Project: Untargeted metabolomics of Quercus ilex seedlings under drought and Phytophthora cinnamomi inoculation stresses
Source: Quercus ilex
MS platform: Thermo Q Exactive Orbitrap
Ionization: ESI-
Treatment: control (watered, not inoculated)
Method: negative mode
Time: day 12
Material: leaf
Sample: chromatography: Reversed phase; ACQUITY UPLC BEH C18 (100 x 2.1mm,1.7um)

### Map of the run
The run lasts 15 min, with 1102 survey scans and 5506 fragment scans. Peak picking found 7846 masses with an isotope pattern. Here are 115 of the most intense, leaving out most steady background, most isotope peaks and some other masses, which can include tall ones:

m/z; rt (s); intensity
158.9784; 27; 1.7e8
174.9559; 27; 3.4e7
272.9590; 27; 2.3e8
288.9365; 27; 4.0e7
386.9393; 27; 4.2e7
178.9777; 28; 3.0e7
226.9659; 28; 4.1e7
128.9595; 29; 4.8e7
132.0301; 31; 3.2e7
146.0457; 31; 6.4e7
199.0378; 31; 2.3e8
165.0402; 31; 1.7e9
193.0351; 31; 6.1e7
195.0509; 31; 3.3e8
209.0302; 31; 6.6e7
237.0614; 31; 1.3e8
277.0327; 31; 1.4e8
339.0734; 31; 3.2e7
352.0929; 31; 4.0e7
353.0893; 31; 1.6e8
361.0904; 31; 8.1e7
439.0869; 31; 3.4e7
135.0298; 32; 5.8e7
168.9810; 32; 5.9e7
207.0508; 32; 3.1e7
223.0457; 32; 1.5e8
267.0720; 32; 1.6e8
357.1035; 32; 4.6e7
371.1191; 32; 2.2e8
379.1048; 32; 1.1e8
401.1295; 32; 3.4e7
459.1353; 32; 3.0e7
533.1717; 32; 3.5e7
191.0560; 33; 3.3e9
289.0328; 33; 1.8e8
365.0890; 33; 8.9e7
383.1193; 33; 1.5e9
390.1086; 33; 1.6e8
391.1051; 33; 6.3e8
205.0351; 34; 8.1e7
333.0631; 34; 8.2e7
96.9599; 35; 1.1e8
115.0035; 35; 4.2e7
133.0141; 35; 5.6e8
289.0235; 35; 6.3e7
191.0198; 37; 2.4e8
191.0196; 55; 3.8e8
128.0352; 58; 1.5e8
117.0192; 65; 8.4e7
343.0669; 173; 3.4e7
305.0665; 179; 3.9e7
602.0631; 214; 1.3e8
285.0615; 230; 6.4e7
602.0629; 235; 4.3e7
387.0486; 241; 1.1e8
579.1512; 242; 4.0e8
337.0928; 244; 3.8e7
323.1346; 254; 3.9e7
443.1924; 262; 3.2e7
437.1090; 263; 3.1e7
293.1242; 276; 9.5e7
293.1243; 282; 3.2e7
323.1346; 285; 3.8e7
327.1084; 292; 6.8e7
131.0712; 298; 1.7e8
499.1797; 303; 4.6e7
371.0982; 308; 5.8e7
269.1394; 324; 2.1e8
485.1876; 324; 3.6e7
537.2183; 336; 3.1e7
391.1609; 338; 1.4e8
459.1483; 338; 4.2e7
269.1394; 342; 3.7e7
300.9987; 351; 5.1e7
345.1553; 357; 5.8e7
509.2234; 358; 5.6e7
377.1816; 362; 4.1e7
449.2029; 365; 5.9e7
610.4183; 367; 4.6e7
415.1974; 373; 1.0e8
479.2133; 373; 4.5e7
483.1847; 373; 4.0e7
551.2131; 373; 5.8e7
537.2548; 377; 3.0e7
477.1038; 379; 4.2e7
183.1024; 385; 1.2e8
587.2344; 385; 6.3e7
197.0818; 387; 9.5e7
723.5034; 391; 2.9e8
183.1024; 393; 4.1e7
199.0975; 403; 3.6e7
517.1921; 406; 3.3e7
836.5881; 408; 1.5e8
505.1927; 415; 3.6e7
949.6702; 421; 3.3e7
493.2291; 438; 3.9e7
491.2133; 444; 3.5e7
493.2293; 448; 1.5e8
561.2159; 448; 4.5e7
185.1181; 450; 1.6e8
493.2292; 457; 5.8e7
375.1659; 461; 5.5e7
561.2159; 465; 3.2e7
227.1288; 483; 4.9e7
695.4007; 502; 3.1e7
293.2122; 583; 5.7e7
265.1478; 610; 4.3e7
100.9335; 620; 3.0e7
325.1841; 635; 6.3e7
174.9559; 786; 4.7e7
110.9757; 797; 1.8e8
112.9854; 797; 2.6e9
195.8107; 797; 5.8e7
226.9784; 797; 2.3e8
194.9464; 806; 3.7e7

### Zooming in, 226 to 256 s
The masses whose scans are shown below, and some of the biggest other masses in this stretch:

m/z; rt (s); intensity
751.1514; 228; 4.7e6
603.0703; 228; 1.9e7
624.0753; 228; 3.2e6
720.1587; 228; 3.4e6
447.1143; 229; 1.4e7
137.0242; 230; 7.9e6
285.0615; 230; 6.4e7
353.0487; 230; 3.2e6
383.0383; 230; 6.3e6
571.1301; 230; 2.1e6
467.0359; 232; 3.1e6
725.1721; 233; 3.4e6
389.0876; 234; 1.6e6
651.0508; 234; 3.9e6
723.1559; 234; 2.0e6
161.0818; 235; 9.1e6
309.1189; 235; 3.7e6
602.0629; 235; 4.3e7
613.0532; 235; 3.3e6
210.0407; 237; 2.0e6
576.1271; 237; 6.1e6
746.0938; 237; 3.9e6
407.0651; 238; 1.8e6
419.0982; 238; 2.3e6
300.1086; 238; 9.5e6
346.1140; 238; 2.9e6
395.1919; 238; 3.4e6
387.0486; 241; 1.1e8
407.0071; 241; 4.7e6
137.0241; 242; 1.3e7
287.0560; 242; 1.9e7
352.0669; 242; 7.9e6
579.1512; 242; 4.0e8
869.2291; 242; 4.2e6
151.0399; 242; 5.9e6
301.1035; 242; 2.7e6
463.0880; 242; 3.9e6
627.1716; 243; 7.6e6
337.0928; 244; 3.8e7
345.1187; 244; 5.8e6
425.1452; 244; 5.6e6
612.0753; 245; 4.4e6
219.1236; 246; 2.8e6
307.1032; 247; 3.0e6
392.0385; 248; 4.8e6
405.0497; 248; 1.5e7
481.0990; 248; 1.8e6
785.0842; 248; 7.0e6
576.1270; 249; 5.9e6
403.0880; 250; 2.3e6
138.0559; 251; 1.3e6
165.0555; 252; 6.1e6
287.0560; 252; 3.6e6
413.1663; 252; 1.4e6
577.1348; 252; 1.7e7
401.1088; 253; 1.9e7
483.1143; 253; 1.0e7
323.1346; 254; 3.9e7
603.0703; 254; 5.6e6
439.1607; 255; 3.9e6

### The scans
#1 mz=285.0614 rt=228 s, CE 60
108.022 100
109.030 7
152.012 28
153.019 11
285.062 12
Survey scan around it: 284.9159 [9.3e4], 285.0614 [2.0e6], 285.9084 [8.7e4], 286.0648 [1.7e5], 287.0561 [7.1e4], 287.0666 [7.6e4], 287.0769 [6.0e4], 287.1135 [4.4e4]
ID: [M-H]- of C12H14O8; a weak lead is O=C(O)c1cc(OC2OCC(O)C(O)C2O)ccc1O or something close to it. Estimated probability 0.53. Class: Organooxygen compounds.
Peaks: 285.062: precursor | 153.019: C7H5O4- | 152.012: C7H4O4-• | 109.030: C6H5O2- | 108.022: C6H4O2-•
Candidates for C12H14O8 [M-H]-, with the chance of each: O=C(O)c1cc(OC2OCC(O)C(O)C2O)ccc1O (0.41) | 2,3-dihydroxybenzoic acid, O=C(O)c1cccc(OC2OCC(O)C(O)C2O)c1O (0.04) | other (0.55)

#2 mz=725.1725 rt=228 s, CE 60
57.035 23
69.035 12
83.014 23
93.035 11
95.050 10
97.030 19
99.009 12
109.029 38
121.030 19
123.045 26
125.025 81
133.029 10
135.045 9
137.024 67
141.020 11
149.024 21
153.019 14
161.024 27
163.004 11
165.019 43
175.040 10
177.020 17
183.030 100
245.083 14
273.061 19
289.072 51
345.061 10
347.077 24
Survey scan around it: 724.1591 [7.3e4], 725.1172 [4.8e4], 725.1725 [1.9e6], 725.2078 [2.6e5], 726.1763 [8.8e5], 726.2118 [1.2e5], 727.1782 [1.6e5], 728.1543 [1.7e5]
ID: Tentative composition C35H33O17-. Estimated probability 0.81.
Peaks: 347.077: C17H15O8- | 345.061: C17H13O8- | 289.072: C15H13O6- | 273.061: C11H13O8- | 245.083: C14H13O4- | 183.030: C8H7O5- | 177.020: C9H5O4- | 175.040: C10H7O3- | 165.019: C8H5O4- | 161.024: C9H5O3- | 153.019: C7H5O4- | 149.024: C8H5O3- | 141.020: C6H5O4- | 137.024: C7H5O3- | 135.045: C8H7O2- | 133.029: C8H5O2- | 125.025: C6H5O3- | 123.045: C7H7O2- | 121.030: C7H5O2- | 109.029: C6H5O2- | 99.009: C4H3O3- | 97.030: C5H5O2- | 95.050: C6H7O- | 93.035: C6H5O- | 83.014: C4H3O2- | 69.035: C4H5O- | 57.035: C3H5O-

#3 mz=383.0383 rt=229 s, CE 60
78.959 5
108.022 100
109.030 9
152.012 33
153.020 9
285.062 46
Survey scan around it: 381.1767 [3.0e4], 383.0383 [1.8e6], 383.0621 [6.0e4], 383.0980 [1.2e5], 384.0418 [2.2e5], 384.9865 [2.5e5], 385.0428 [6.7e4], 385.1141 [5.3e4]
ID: Level 4: C12H17O12P | [M-H]-.
Peaks: 285.062: C12H13O8- (loss of H3PO4) | 153.020: C7H5O4- | 152.012: C7H4O4-• | 109.030: C6H5O2- | 108.022: C6H4O2-• | 78.959: O3P-

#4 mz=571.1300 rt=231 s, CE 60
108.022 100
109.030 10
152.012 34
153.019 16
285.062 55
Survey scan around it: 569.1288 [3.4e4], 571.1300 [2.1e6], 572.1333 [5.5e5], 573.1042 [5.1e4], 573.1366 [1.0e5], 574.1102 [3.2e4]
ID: Elutes with scan 1, and the two masses fit one molecule, C12H14O8, as [M-H]- there and [2M-H]- here. That would make the ion C24H27O16-.
Peaks: 285.062: C12H13O8- | 153.019: C7H5O4- | 152.012: C7H4O4-• | 109.030: C6H5O2- | 108.022: C6H4O2-•

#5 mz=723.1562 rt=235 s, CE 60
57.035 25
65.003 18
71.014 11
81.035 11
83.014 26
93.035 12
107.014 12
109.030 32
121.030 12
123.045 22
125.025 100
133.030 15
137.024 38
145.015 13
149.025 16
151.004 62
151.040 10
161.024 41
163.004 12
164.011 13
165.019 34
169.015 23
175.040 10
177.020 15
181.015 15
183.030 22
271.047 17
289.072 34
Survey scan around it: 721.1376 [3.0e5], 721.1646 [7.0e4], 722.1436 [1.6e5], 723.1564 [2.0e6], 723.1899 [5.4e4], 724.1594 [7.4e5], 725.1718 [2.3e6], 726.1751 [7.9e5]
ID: Tentative composition C35H31O17-. Estimated probability 0.78.
Peaks: 289.072: C15H13O6- | 271.047: C11H11O8- | 183.030: C8H7O5- | 181.015: C8H5O5- | 177.020: C9H5O4- | 175.040: C10H7O3- | 169.015: C7H5O5- | 165.019: C8H5O4- | 161.024: C9H5O3- | 151.040: C8H7O3- | 149.025: C8H5O3- | 145.015: C5H5O5- | 137.024: C7H5O3- | 133.030: C8H5O2- | 125.025: C6H5O3- | 123.045: C7H7O2- | 121.030: C7H5O2- | 109.030: C6H5O2- | 93.035: C6H5O- | 83.014: C4H3O2- | 81.035: C5H5O- | 71.014: C3H3O2- | 65.003: C4HO- | 57.035: C3H5O-

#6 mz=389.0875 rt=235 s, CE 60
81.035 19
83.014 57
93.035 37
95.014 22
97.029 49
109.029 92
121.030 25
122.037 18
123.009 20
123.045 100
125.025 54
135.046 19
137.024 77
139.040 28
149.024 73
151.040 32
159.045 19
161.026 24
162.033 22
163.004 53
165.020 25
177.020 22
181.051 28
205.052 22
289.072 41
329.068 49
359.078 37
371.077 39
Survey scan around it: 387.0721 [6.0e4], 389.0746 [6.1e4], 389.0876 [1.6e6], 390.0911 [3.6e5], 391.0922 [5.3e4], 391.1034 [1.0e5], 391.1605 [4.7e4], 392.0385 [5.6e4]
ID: Composition C19H17O9-; not identified further. Estimated probability 0.98.
Peaks: 371.077: C19H15O8- (loss of H2O) | 359.078: C18H15O8- (loss of CH2O) | 289.072: C15H13O6- | 205.052: C11H9O4- | 181.051: C9H9O4- | 177.020: C9H5O4- | 165.020: C8H5O4- | 162.033: C9H6O3-• | 159.045: C10H7O2- | 151.040: C8H7O3- | 149.024: C8H5O3- | 139.040: C7H7O3- | 137.024: C7H5O3- | 135.046: C8H7O2- | 125.025: C6H5O3- | 123.045: C7H7O2- | 122.037: C7H6O2-• | 121.030: C7H5O2- | 109.029: C6H5O2- | 97.029: C5H5O2- | 95.014: C5H3O2- | 93.035: C6H5O- | 83.014: C4H3O2- | 81.035: C5H5O-

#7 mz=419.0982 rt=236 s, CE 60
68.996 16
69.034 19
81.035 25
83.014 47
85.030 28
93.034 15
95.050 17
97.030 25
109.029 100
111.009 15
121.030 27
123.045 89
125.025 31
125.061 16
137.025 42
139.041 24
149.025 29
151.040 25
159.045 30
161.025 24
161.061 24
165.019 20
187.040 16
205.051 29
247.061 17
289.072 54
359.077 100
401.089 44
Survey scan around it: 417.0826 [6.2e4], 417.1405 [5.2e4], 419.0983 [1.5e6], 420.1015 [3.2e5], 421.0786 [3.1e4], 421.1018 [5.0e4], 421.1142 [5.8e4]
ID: Composition C20H19O10-; not identified further. Estimated probability 0.99. Class: Flavonoids.
Peaks: 401.089: C20H17O9- (loss of H2O) | 359.077: C18H15O8- (loss of C2H4O2) | 289.072: C15H13O6- | 247.061: C13H11O5- | 205.051: C11H9O4- | 187.040: C11H7O3- | 165.019: C8H5O4- | 161.061: C10H9O2- | 161.025: C9H5O3- | 159.045: C10H7O2- | 151.040: C8H7O3- | 149.025: C8H5O3- | 139.041: C7H7O3- | 137.025: C7H5O3- | 125.061: C7H9O2- | 125.025: C6H5O3- | 123.045: C7H7O2- | 121.030: C7H5O2- | 111.009: C5H3O3- | 109.029: C6H5O2- | 97.030: C5H5O2- | 95.050: C6H7O- | 93.034: C6H5O- | 85.030: C4H5O2- | 83.014: C4H3O2- | 81.035: C5H5O- | 69.034: C4H5O-

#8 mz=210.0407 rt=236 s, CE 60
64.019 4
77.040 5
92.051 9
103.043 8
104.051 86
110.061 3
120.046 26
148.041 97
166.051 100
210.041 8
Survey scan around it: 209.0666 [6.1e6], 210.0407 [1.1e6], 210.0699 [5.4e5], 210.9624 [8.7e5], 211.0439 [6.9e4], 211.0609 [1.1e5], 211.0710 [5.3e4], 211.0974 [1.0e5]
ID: C9H8NO5-; most likely C9H9NO5 as [M-H]-. No structure assigned. Estimated probability 0.96.
Peaks: 210.041: precursor | 166.051: C8H8NO3- (loss of CO2) | 148.041: C8H6NO2- (loss of CH2O3) | 120.046: C7H6NO- (loss of C2H2O4) | 104.051: C7H6N- | 92.051: C6H6N- | 77.040: C6H5-
Candidates for C9H9NO5 [M-H]-, with the chance of each: Betalamic acid, O=CC=C1C=C(C(=O)O)NC(C(=O)O)C1 (0.07) | O=C(O)C(=O)C=CC1=CNC(C(=O)O)C1 (0.06) | O=CC(C(=O)O)=C1C=CNC(C(=O)O)C1 (0.05) | other (0.82)

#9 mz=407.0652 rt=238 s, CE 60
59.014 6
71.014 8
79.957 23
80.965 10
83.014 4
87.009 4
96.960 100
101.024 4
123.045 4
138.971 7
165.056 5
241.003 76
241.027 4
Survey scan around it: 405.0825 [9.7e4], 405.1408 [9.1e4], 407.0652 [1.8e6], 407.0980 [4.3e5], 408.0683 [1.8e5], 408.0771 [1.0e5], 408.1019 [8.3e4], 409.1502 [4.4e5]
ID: Composition C15H19O11S-; not identified further. Estimated probability 0.99.
Peaks: 241.003: C6H9O8S- | 165.056: C9H9O3- | 138.971: C2H3O5S- | 123.045: C7H7O2- | 96.960: HO4S- | 87.009: C3H3O3- | 80.965: HO3S- | 71.014: C3H3O2- | 59.014: C2H3O2-

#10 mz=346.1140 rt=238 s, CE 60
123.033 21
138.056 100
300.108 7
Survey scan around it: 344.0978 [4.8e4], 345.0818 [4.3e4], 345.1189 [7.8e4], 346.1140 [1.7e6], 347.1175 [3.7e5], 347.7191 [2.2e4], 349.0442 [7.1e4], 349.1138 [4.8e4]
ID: Composition C14H20NO9-; not identified further. Estimated probability 1.00.
Peaks: 300.108: C13H18NO7- (loss of CH2O2) | 138.056: C7H8NO2- | 123.033: C6H5NO2-•

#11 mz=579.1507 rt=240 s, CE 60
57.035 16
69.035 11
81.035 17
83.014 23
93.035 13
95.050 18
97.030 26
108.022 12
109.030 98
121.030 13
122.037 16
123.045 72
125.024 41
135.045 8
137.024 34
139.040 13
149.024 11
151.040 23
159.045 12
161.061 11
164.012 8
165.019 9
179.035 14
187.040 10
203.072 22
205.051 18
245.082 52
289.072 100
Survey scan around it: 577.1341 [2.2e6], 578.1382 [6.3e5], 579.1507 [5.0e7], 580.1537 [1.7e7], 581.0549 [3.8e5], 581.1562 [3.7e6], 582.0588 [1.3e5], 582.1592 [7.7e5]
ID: Composition C30H27O12-; not identified further. Estimated probability 1.00.
Peaks: 289.072: C15H13O6- | 245.082: C14H13O4- | 205.051: C11H9O4- | 203.072: C12H11O3- | 187.040: C11H7O3- | 179.035: C9H7O4- | 165.019: C8H5O4- | 161.061: C10H9O2- | 159.045: C10H7O2- | 151.040: C8H7O3- | 149.024: C8H5O3- | 139.040: C7H7O3- | 137.024: C7H5O3- | 135.045: C8H7O2- | 125.024: C6H5O3- | 123.045: C7H7O2- | 122.037: C7H6O2-• | 121.030: C7H5O2- | 109.030: C6H5O2- | 108.022: C6H4O2-• | 97.030: C5H5O2- | 95.050: C6H7O- | 93.035: C6H5O- | 83.014: C4H3O2- | 81.035: C5H5O- | 69.035: C4H5O- | 57.035: C3H5O-

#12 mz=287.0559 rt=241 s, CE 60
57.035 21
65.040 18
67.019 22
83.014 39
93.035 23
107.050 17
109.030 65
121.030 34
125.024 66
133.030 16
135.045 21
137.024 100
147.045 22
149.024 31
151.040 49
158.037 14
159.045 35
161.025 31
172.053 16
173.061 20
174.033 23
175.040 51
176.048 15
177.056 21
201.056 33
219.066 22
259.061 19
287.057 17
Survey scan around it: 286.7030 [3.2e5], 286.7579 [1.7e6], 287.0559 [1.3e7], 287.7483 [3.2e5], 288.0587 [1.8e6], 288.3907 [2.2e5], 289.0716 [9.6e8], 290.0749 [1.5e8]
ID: Composition C15H11O6-; not identified further. Estimated probability 1.00.
Peaks: 287.057: precursor | 259.061: C14H11O5- (loss of CO) | 201.056: C12H9O3- (loss of C3H2O3) | 176.048: C10H8O3-• | 175.040: C10H7O3- | 174.033: C10H6O3-• | 173.061: C11H9O2- | 172.053: C11H8O2-• | 161.025: C9H5O3- | 159.045: C10H7O2- | 158.037: C10H6O2-• | 151.040: C8H7O3- | 149.024: C8H5O3- | 147.045: C9H7O2- | 137.024: C7H5O3- | 135.045: C8H7O2- | 133.030: C8H5O2- | 125.024: C6H5O3- | 121.030: C7H5O2- | 109.030: C6H5O2- | 107.050: C7H7O- | 93.035: C6H5O- | 83.014: C4H3O2- | 67.019: C4H3O- | 65.040: C5H5- | 57.035: C3H5O-

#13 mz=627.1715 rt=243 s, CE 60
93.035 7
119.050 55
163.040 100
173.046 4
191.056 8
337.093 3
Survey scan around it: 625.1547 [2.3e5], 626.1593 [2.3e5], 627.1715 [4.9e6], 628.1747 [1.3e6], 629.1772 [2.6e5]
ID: Tentative composition C31H31O14-. Estimated probability 0.78.
Peaks: 191.056: C7H11O6- | 173.046: C7H9O5- | 163.040: C9H7O3- | 119.050: C8H7O- | 93.035: C6H5O-

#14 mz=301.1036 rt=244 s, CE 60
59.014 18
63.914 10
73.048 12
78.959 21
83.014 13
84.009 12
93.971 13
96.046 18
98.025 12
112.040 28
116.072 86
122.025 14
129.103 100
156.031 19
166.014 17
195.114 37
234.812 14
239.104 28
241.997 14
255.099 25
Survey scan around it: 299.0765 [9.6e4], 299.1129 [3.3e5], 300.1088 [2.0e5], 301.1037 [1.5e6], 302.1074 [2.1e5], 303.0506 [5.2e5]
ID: The ion is best explained as C12H17N2O7-.
Peaks: 255.099: C11H15N2O5- (loss of CH2O2) | 239.104: C11H15N2O4- (loss of CH2O3) | 195.114: C10H15N2O2- | 166.014: C7H4NO4- | 156.031: C6H6NO4- | 129.103: C6H13N2O- | 122.025: C6H4NO2- | 116.072: C5H10NO2- | 112.040: C5H6NO2- | 98.025: C4H4NO2- | 96.046: C5H6NO- | 84.009: C3H2NO2- | 83.014: C4H3O2- | 59.014: C2H3O2-

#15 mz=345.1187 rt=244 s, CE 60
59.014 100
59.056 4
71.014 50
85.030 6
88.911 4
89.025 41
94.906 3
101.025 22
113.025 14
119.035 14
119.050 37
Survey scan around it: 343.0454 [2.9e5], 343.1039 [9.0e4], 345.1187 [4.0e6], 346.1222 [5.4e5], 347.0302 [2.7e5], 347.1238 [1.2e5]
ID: Tentative: Salidroside (C14H20O7, [M+HCOO]-), OCC1OC(OCCc2ccc(O)cc2)C(O)C(O)C1O, or a close isomer. Class: Organic oxygen compounds / Organooxygen compounds.
Peaks: 119.050: C8H7O- | 119.035: C4H7O4- | 113.025: C5H5O3- | 101.025: C4H5O3- | 89.025: C3H5O3- | 85.030: C4H5O2- | 71.014: C3H3O2- | 59.014: C2H3O2-

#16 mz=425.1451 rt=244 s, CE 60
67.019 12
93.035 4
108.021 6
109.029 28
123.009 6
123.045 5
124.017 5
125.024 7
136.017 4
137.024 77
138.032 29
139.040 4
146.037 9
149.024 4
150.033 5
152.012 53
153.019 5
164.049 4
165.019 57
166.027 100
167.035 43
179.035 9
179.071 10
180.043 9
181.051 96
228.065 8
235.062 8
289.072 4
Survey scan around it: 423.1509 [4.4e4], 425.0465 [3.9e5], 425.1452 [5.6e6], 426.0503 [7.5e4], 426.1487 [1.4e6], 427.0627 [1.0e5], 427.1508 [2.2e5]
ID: Composition C20H25O10-; not identified further. Estimated probability 0.99.
Peaks: 235.062: C12H11O5- | 181.051: C9H9O4- | 179.071: C10H11O3- | 179.035: C9H7O4- | 167.035: C8H7O4- | 166.027: C8H6O4-• | 165.019: C8H5O4- | 153.019: C7H5O4- | 152.012: C7H4O4-• | 149.024: C8H5O3- | 138.032: C7H6O3-• | 137.024: C7H5O3- | 125.024: C6H5O3- | 123.045: C7H7O2- | 109.029: C6H5O2- | 93.035: C6H5O- | 67.019: C4H3O-

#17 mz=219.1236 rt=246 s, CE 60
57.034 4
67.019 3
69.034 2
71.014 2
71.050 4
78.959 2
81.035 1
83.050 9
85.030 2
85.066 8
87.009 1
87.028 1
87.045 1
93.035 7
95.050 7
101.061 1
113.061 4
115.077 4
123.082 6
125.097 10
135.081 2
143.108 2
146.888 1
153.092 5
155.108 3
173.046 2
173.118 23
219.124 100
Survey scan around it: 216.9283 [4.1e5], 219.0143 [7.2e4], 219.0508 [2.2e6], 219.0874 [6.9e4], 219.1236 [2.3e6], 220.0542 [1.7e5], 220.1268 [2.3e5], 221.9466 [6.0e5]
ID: Composition C10H19O5-; not identified further. Estimated probability 1.00.
Peaks: 219.124: precursor | 173.118: C9H17O3- (loss of CH2O2) | 155.108: C9H15O2- (loss of CH2O2 + H2O) | 153.092: C9H13O2- | 143.108: C8H15O2- (loss of C2H4O3) | 135.081: C9H11O- | 125.097: C8H13O- (loss of C2H6O4) | 123.082: C8H11O- | 115.077: C6H11O2- | 113.061: C6H9O2- | 101.061: C5H9O2- | 95.050: C6H7O- | 93.035: C6H5O- | 87.045: C4H7O2- | 87.009: C3H3O3- | 85.066: C5H9O- | 85.030: C4H5O2- | 83.050: C5H7O- | 81.035: C5H5O- | 71.050: C4H7O- | 71.014: C3H3O2- | 69.034: C4H5O- | 67.019: C4H3O- | 57.034: C3H5O-

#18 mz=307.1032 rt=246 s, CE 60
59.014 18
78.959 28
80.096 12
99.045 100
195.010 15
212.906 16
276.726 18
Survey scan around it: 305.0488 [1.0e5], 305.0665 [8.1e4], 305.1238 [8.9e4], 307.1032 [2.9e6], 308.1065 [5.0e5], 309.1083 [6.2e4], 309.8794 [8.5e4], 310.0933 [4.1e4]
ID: Tentative composition C12H19O9-. Estimated probability 0.84.
Peaks: 99.045: C5H7O2- | 59.014: C2H3O2-
Candidates for C11H18O7 [M+HCOO]-, with the chance of each: CC(C)=CC(=O)OC1OC(CO)C(O)C(O)C1O (0.11) | CC=C(C)C(=O)OC1OC(CO)C(O)C(O)C1O (in silico) (0.05) | CCC=CC(=O)OC1OC(CO)C(O)C(O)C1O (in silico) (0.03) | other (0.81)

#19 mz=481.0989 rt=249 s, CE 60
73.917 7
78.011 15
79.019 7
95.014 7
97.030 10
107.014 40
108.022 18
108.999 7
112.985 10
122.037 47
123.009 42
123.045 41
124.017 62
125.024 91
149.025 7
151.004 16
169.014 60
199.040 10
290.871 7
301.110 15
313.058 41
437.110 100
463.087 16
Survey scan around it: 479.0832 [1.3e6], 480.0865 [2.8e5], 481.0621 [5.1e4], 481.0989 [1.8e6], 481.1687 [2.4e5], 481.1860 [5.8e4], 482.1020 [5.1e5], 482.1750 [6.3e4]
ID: Composition C21H21O13-; not identified further. Estimated probability 0.98. Class: Organooxygen compounds.
Peaks: 463.087: C21H19O12- (loss of H2O) | 437.110: C20H21O11- (loss of CO2) | 199.040: C12H7O3- | 169.014: C7H5O5- | 149.025: C8H5O3- | 125.024: C6H5O3- | 124.017: C6H4O3-• | 123.045: C7H7O2- | 122.037: C7H6O2-• | 108.022: C6H4O2-• | 97.030: C5H5O2- | 95.014: C5H3O2- | 79.019: C5H3O-

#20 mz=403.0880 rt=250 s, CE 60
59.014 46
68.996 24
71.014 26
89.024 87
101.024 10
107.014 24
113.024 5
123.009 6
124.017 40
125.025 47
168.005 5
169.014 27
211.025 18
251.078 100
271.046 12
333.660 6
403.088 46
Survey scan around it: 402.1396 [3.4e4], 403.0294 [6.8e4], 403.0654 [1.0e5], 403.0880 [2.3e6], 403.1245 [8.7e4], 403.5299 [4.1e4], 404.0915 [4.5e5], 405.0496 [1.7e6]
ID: C16H19O12-; most likely C16H20O12 as [M-H]-. No structure assigned. Estimated probability 0.98. Class: Benzene and substituted derivatives.
Peaks: 403.088: precursor | 271.046: C11H11O8- | 251.078: C9H15O8- | 211.025: C9H7O6- | 169.014: C7H5O5- | 125.025: C6H5O3- | 124.017: C6H4O3-• | 113.024: C5H5O3- | 101.024: C4H5O3- | 89.024: C3H5O3- | 71.014: C3H3O2- | 59.014: C2H3O2-
Candidates for C16H20O12 [M-H]-, with the chance of each: CC(OC1OC(COC(=O)c2cc(O)c(O)c(O)c2)C(O)C(O)C1O)C(=O)O (in silico) (0.12) | other (0.88)

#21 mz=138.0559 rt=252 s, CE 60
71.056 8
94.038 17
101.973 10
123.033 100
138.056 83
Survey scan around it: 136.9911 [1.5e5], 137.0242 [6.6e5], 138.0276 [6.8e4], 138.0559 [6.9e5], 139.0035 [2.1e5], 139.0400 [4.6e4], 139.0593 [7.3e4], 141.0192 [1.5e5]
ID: C7H8NO2-; most likely C7H9NO2 as [M-H]-. No structure assigned. Estimated probability 0.98.
Peaks: 138.056: precursor | 123.033: C6H5NO2-•

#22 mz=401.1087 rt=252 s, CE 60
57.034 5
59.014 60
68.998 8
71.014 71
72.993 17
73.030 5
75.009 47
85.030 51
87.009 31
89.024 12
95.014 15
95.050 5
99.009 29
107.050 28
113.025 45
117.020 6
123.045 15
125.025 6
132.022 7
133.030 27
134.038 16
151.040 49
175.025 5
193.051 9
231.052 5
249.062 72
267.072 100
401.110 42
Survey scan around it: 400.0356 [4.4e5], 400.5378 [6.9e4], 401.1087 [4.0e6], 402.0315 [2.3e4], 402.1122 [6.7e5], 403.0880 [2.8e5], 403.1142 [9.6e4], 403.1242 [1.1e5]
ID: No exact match. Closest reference: 6-(3-benzoyloxy-2-hydroxypropoxy)-3,4,5-trihydroxyoxane-2-carboxylic acid, O=C(OCC(O)COC1OC(C(=O)O)C(O)C(O)C1O)c1ccccc1 ([M-H]- 371.0984), shifted by +30.0106 (+CH2O). Ion C17H21O11-, neutral C17H22O11. The link is tentative.
Peaks: 401.110: precursor | 249.062: C9H13O8- | 231.052: C9H11O7- | 175.025: C6H7O6- | 151.040: C8H7O3- | 125.025: C6H5O3- | 123.045: C7H7O2- | 117.020: C4H5O4- | 113.025: C5H5O3- | 99.009: C4H3O3- | 95.014: C5H3O2- | 89.024: C3H5O3- | 87.009: C3H3O3- | 85.030: C4H5O2- | 75.009: C2H3O3- | 73.030: C3H5O2- | 72.993: C2HO3- | 71.014: C3H3O2- | 68.998: C3HO2- | 59.014: C2H3O2- | 57.034: C3H5O-

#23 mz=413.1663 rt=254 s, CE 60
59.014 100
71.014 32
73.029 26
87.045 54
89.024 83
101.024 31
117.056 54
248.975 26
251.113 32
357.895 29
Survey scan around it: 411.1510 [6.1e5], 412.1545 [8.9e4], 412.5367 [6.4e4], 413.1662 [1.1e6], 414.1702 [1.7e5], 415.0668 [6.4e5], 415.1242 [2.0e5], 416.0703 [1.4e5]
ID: Tentative composition C16H29O12-. Estimated probability 0.78.
Peaks: 251.113: C10H19O7- | 117.056: C5H9O3- | 101.024: C4H5O3- | 89.024: C3H5O3- | 87.045: C4H7O2- | 73.029: C3H5O2- | 71.014: C3H3O2- | 59.014: C2H3O2-

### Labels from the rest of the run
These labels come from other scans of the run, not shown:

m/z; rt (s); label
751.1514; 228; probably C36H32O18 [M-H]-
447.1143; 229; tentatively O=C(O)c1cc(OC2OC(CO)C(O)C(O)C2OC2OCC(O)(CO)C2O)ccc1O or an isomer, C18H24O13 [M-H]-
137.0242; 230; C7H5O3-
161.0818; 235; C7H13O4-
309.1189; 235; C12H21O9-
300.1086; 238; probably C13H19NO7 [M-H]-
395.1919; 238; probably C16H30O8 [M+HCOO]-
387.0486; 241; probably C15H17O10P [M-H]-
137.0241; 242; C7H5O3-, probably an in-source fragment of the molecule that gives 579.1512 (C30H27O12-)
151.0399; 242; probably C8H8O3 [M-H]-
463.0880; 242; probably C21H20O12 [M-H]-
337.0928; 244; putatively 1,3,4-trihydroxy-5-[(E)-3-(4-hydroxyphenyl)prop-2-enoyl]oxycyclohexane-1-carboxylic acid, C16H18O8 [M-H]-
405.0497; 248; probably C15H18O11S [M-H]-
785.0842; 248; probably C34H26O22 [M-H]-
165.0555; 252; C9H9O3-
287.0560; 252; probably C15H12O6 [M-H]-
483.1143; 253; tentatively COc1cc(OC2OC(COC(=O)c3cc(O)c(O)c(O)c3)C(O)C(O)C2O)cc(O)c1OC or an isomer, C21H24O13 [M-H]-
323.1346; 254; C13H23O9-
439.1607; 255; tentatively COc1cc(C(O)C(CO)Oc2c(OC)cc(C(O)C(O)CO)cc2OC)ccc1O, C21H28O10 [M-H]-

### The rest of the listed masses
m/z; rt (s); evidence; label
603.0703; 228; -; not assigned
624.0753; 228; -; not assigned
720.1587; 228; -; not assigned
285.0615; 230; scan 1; tentatively O=C(O)c1cc(OC2OCC(O)C(O)C2O)ccc1O or an isomer, C12H14O8 [M-H]-
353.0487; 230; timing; probably [M-H+HCOONa]- of the molecule that gives 285.0615 (tentatively O=C(O)c1cc(OC2OCC(O)C(O)C2O)ccc1O or an isomer)
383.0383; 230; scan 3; probably C12H17O12P [M-H]-
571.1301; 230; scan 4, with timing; probably [2M-H]- of the molecule that gives 285.0615 (tentatively O=C(O)c1cc(OC2OCC(O)C(O)C2O)ccc1O or an isomer)
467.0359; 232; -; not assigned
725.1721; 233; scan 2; tentatively C35H33O17-
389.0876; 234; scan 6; C19H17O9-
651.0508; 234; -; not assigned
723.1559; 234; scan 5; tentatively C35H31O17-
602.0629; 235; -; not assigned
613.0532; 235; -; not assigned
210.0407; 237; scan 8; probably C9H9NO5 [M-H]-
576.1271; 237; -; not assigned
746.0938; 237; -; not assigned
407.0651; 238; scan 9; C15H19O11S-
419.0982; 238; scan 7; C20H19O10-
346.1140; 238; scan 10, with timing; probably [M+HCOO]- of the molecule that gives 300.1086 (C13H19NO7)
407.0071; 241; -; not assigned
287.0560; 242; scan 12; C15H11O6-
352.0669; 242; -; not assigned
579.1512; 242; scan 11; C30H27O12-
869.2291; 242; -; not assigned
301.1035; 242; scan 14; C12H17N2O7-
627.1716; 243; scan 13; tentatively C31H31O14-
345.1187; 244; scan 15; tentatively Salidroside or an isomer, C14H20O7 [M+HCOO]-
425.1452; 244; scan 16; C20H25O10-
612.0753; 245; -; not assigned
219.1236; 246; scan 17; C10H19O5-
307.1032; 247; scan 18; tentatively C12H19O9-
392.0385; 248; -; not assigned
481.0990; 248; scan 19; C21H21O13-
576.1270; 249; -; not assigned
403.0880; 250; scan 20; probably C16H20O12 [M-H]-
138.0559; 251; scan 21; probably C7H9NO2 [M-H]-
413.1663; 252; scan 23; tentatively C16H29O12-
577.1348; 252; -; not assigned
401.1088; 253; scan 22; probably C17H22O11 [M-H]-
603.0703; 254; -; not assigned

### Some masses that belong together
- At 230 s, 3 masses probably come from one molecule, tentatively O=C(O)c1cc(OC2OCC(O)C(O)C2O)ccc1O or an isomer (C12H14O8): 285.0615 [M-H]-, 353.0487 [M-H+HCOONa]- and 571.1301 [2M-H]-.
- At 238 s, 2 masses probably come from one molecule, C13H19NO7: 300.1086 [M-H]- and 346.1140 [M+HCOO]-.